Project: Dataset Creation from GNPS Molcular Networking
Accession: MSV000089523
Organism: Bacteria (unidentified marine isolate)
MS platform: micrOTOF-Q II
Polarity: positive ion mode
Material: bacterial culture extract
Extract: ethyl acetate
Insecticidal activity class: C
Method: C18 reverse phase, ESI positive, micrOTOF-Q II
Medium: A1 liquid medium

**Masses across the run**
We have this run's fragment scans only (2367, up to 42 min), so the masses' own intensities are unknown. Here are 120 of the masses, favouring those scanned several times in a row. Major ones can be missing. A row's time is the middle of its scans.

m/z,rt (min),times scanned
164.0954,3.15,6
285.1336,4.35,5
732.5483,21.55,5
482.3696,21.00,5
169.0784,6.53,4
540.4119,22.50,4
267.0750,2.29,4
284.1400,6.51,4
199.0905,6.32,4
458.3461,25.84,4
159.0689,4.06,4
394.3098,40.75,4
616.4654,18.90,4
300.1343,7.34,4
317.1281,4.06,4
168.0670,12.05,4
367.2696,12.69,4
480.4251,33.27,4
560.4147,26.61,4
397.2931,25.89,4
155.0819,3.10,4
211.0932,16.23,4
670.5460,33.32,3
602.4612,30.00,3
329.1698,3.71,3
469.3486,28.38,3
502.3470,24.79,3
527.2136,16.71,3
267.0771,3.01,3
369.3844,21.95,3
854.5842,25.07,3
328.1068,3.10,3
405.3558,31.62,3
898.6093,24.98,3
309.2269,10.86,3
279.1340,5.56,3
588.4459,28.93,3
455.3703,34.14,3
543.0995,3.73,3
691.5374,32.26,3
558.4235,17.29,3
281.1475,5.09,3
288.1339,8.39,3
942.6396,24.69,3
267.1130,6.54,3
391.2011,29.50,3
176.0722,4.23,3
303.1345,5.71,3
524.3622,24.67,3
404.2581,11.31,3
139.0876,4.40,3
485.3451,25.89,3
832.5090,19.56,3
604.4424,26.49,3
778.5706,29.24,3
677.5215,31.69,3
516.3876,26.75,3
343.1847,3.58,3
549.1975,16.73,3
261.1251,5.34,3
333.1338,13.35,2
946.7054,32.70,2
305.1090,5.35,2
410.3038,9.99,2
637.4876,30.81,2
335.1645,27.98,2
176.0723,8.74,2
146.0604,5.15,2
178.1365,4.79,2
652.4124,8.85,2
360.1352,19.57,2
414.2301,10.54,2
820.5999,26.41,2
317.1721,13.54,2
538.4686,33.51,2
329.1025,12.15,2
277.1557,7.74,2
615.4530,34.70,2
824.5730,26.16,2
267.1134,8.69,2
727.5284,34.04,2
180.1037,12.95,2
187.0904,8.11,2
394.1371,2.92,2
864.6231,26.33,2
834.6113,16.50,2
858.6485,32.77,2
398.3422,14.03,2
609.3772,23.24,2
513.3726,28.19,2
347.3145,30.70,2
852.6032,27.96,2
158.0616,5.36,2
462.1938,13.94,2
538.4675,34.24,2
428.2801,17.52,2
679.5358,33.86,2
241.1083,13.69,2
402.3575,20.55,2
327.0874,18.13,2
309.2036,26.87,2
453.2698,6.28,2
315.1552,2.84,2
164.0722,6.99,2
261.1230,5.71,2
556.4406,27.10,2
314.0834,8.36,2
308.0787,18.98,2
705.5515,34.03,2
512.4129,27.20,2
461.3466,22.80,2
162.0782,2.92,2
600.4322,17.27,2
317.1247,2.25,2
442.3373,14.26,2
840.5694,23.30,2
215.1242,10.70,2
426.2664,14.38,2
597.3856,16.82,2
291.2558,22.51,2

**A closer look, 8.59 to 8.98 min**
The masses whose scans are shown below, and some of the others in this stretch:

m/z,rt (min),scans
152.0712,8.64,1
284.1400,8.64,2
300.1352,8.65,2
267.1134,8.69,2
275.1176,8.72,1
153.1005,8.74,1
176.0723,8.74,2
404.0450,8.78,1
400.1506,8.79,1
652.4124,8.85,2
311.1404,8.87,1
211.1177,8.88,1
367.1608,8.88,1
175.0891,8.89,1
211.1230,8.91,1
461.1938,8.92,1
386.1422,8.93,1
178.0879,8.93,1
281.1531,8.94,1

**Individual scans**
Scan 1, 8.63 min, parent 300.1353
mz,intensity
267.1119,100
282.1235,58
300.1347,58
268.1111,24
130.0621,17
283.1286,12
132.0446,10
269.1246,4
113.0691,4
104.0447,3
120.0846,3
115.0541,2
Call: Likely formula C16H17N3O3 ([M+H]+, ion C16H18N3O3+).

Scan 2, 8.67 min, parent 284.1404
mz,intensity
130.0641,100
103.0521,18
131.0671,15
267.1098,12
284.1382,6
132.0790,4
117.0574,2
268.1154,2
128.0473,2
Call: [M+H]+ of C16H17N3O2; a weak lead is cyclo(L-Trp-L-Pro), O=C1NC(Cc2c[nH]c3ccccc23)C(=O)N2CCCC12 or something close to it. (p = 0.54).
Annotated peaks:
  103.0521 C8H7+
  130.0641 C9H8N+
  267.1098 C16H15N2O2+
  284.1382 C16H18N3O2+ (precursor)
Ranked candidates for C16H17N3O2 [M+H]+:
  cyclo(L-Trp-L-Pro), O=C1NC(Cc2c[nH]c3ccccc23)C(=O)N2CCCC12 (44%)
  other (56%)

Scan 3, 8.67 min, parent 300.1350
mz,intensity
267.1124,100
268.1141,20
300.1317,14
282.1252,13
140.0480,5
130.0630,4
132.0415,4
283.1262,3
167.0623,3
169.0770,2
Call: Likely formula C16H17N3O3 ([M+H]+, ion C16H18N3O3+).

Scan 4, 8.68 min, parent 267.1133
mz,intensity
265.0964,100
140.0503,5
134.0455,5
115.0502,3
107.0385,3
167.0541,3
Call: Elutes with scan 2, and the two masses fit one molecule, C16H17N3O2, as [M+H]+ there and [M+H-NH3]+ here. The ion is then C16H15N2O2+.

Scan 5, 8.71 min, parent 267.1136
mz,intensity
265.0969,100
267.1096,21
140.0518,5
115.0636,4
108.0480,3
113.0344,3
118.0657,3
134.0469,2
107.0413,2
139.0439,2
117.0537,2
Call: Appears at about the same time as scan 2, and the two masses fit one molecule, C16H17N3O2, as [M+H]+ there and [M+H-NH3]+ here. That would make the ion C16H15N2O2+.

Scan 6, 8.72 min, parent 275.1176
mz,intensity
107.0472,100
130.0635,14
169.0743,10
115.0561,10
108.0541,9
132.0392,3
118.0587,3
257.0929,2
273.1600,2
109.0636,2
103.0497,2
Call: Best ion formula, uncertain: C18H15N2O+. (p = 0.53).
Annotated peaks:
  107.0472 C7H7O+
  130.0635 C9H8N+
  169.0743 C11H9N2+

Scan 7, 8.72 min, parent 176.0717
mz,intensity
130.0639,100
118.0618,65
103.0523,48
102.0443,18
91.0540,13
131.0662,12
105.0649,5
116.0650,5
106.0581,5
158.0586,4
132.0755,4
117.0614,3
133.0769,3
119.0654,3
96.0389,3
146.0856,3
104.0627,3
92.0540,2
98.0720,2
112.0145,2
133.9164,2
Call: [M+H]+ of C10H9NO2; best candidate, uncertain: Indole-3-acetic acid, O=C(O)Cc1c[nH]c2ccccc12. (p = 0.64). Class: Indoles and derivatives. This scan alone may not settle the call.
Annotated peaks:
  91.0540 C7H7+
  103.0523 C8H7+
  130.0639 C9H8N+
  158.0586 C10H8NO+
Ranked candidates for C10H9NO2 [M+H]+:
  Indole-3-acetic acid, O=C(O)Cc1c[nH]c2ccccc12 (64%)
  other (36%)

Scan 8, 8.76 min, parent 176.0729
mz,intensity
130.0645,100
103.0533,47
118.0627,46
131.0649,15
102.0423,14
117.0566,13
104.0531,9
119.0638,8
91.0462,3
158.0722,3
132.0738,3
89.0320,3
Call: [M+H]+ of C10H9NO2; best candidate, uncertain: Indole-3-acetic acid, O=C(O)Cc1c[nH]c2ccccc12. This scan alone may not settle the call. (p = 0.54).
Annotated peaks:
  103.0533 C8H7+
  118.0627 C8H8N+
  130.0645 C9H8N+
Ranked candidates for C10H9NO2 [M+H]+:
  Indole-3-acetic acid, O=C(O)Cc1c[nH]c2ccccc12 (54%)
  other (46%)

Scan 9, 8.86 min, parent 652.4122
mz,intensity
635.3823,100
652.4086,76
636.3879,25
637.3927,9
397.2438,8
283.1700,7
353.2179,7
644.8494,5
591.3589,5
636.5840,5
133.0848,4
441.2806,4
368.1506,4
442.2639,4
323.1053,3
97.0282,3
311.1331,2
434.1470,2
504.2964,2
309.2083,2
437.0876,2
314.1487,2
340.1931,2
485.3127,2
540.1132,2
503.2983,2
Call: Ranked ion formulas (unconfirmed): C41H54N3O4+, score 0.17; C34H58N3O9+, score 0.12. Mass differences fit NH3 to 635.3823.

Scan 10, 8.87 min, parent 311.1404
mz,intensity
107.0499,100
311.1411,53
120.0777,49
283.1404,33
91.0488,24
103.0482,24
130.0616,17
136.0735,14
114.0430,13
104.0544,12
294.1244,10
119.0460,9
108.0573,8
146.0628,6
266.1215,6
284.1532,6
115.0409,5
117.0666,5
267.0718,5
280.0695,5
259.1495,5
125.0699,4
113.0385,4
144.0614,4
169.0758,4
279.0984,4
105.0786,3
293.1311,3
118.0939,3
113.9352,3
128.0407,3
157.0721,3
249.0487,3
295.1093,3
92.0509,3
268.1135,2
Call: [M+H]+ of C18H18N2O3; probably cyclo(L-Tyr-Phe), O=C1NC(Cc2ccc(O)cc2)C(=O)NC1Cc1ccccc1 or a near isomer. (p = 0.72). Class: Carboxylic acids and derivatives.
Annotated peaks:
  91.0488 C2H7N2O2+
  103.0482 C3H7N2O2+
  107.0499 C7H7O+
  113.0385 C9H5+
  117.0666 C4H9N2O2+
  119.0460 C3H7N2O3+
  125.0699 C6H9N2O+
  136.0735 C8H10NO+
  283.1404 C17H19N2O2+
  311.1411 C18H19N2O3+ (precursor)

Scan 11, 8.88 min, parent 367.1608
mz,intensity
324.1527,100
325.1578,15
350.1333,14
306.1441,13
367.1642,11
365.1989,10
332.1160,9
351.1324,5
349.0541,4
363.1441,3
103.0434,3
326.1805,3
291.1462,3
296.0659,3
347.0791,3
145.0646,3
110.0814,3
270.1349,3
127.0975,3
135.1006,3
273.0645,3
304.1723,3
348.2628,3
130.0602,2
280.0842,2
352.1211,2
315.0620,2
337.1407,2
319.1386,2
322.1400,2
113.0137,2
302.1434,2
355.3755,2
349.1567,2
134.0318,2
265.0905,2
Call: Mass differences fit NH3 to 350.1333, HNCO to 324.1527.

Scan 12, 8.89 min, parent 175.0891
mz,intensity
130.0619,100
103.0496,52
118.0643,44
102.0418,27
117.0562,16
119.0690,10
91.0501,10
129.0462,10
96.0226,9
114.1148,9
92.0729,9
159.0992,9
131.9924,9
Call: Likely formula C10H10N2O ([M+H]+, ion C10H11N2O+). Much of the strong signal is not assigned to this ion.

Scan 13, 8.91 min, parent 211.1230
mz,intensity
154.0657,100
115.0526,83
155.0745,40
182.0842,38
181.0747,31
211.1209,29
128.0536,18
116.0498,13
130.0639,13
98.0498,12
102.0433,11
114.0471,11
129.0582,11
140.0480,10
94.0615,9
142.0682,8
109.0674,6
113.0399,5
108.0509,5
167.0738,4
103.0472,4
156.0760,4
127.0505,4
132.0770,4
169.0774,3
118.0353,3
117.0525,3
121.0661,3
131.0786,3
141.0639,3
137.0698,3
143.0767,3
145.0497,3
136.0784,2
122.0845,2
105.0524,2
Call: Likely formula C14H14N2 ([M+H]+, ion C14H15N2+). (p = 0.83).
Annotated peaks:
  113.0399 C9H5+
  115.0526 C9H7+
  116.0498 C8H6N+
  130.0639 C9H8N+
  140.0480 C10H6N+
  154.0657 C11H8N+
  181.0747 C12H9N2+
  211.1209 C14H15N2+ (precursor)
Ranked candidates for C14H14N2 [M+H]+:
  1-propyl-9H-pyrido[3,4-b]indole, CCCc1nccc2c1[nH]c1ccccc12 (46%)
  3-Amino-9-ethylcarbazole, CCn1c2ccccc2c2cc(N)ccc21 (4%)
  other (50%)

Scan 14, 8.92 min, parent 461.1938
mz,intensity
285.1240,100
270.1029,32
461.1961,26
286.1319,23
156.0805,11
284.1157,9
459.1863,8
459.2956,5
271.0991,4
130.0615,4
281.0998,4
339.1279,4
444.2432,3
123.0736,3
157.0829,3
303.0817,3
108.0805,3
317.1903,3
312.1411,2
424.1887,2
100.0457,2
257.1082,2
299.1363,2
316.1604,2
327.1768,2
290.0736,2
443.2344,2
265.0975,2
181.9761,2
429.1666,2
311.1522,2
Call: Unassigned.

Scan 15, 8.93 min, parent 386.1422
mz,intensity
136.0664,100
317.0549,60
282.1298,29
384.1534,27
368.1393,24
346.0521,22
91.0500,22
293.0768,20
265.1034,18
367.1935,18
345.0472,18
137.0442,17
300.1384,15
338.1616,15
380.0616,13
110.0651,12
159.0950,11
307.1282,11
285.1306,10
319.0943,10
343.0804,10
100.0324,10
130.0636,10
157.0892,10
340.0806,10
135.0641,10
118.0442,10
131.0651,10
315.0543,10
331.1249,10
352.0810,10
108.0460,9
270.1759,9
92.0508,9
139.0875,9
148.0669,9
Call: Mass differences fit C3H2O3 to 300.1384. Fragments with one fitting formula: 139.0875 C7H11N2O+.

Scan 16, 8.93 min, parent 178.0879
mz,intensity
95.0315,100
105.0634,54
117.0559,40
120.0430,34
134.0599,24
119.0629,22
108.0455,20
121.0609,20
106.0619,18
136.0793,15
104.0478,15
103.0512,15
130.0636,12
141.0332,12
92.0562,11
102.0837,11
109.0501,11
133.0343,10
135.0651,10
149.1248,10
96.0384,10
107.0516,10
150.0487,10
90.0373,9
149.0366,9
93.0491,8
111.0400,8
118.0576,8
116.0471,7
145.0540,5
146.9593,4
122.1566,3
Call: Best ion formula, uncertain: C10H12NO2+. This scan alone may not settle the call. Much of the strong signal is not assigned to this ion.

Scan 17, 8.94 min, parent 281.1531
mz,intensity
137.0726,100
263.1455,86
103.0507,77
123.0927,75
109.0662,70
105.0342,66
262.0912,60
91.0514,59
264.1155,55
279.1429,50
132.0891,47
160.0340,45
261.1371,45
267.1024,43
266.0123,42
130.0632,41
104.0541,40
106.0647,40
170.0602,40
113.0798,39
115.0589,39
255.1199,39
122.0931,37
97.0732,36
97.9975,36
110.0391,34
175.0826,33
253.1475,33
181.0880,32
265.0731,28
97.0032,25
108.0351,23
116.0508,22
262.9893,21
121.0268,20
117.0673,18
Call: Fragments with one fitting formula: 123.0927 C7H11N2+, 113.0798 C4H9N4+, 109.0662 C7H9O+.

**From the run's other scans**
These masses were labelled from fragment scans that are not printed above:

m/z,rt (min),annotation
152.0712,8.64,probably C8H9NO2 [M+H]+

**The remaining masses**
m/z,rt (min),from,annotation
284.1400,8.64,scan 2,"tentatively cyclo(L-Trp-L-Pro) or an isomer, C16H17N3O2 [M+H]+"
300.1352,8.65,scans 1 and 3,probably C16H17N3O3 [M+H]+
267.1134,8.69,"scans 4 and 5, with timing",probably [M+H-NH3]+ of the molecule that gives 284.1400 (tentatively cyclo(L-Trp-L-Pro) or an isomer)
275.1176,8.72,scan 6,tentatively C18H15N2O+
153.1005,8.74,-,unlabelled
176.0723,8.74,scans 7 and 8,"tentatively Indole-3-acetic acid, C10H9NO2 [M+H]+"
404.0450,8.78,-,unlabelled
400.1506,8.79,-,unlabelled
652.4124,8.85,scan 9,unlabelled
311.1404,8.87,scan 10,"likely cyclo(L-Tyr-Phe) or an isomer, C18H18N2O3 [M+H]+"
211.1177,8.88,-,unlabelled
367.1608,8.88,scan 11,unlabelled
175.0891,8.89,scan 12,probably C10H10N2O [M+H]+ (the spectrum may be mixed)
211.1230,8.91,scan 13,probably C14H14N2 [M+H]+
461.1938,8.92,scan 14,unlabelled
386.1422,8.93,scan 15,unlabelled
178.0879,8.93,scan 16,tentatively C10H12NO2+ (the spectrum may be mixed)
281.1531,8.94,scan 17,unlabelled

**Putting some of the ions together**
- At 8.64 min, 2 masses probably come from one molecule, tentatively cyclo(L-Trp-L-Pro) or an isomer (C16H17N3O2): 284.1400 [M+H]+ and 267.1134 [M+H-NH3]+.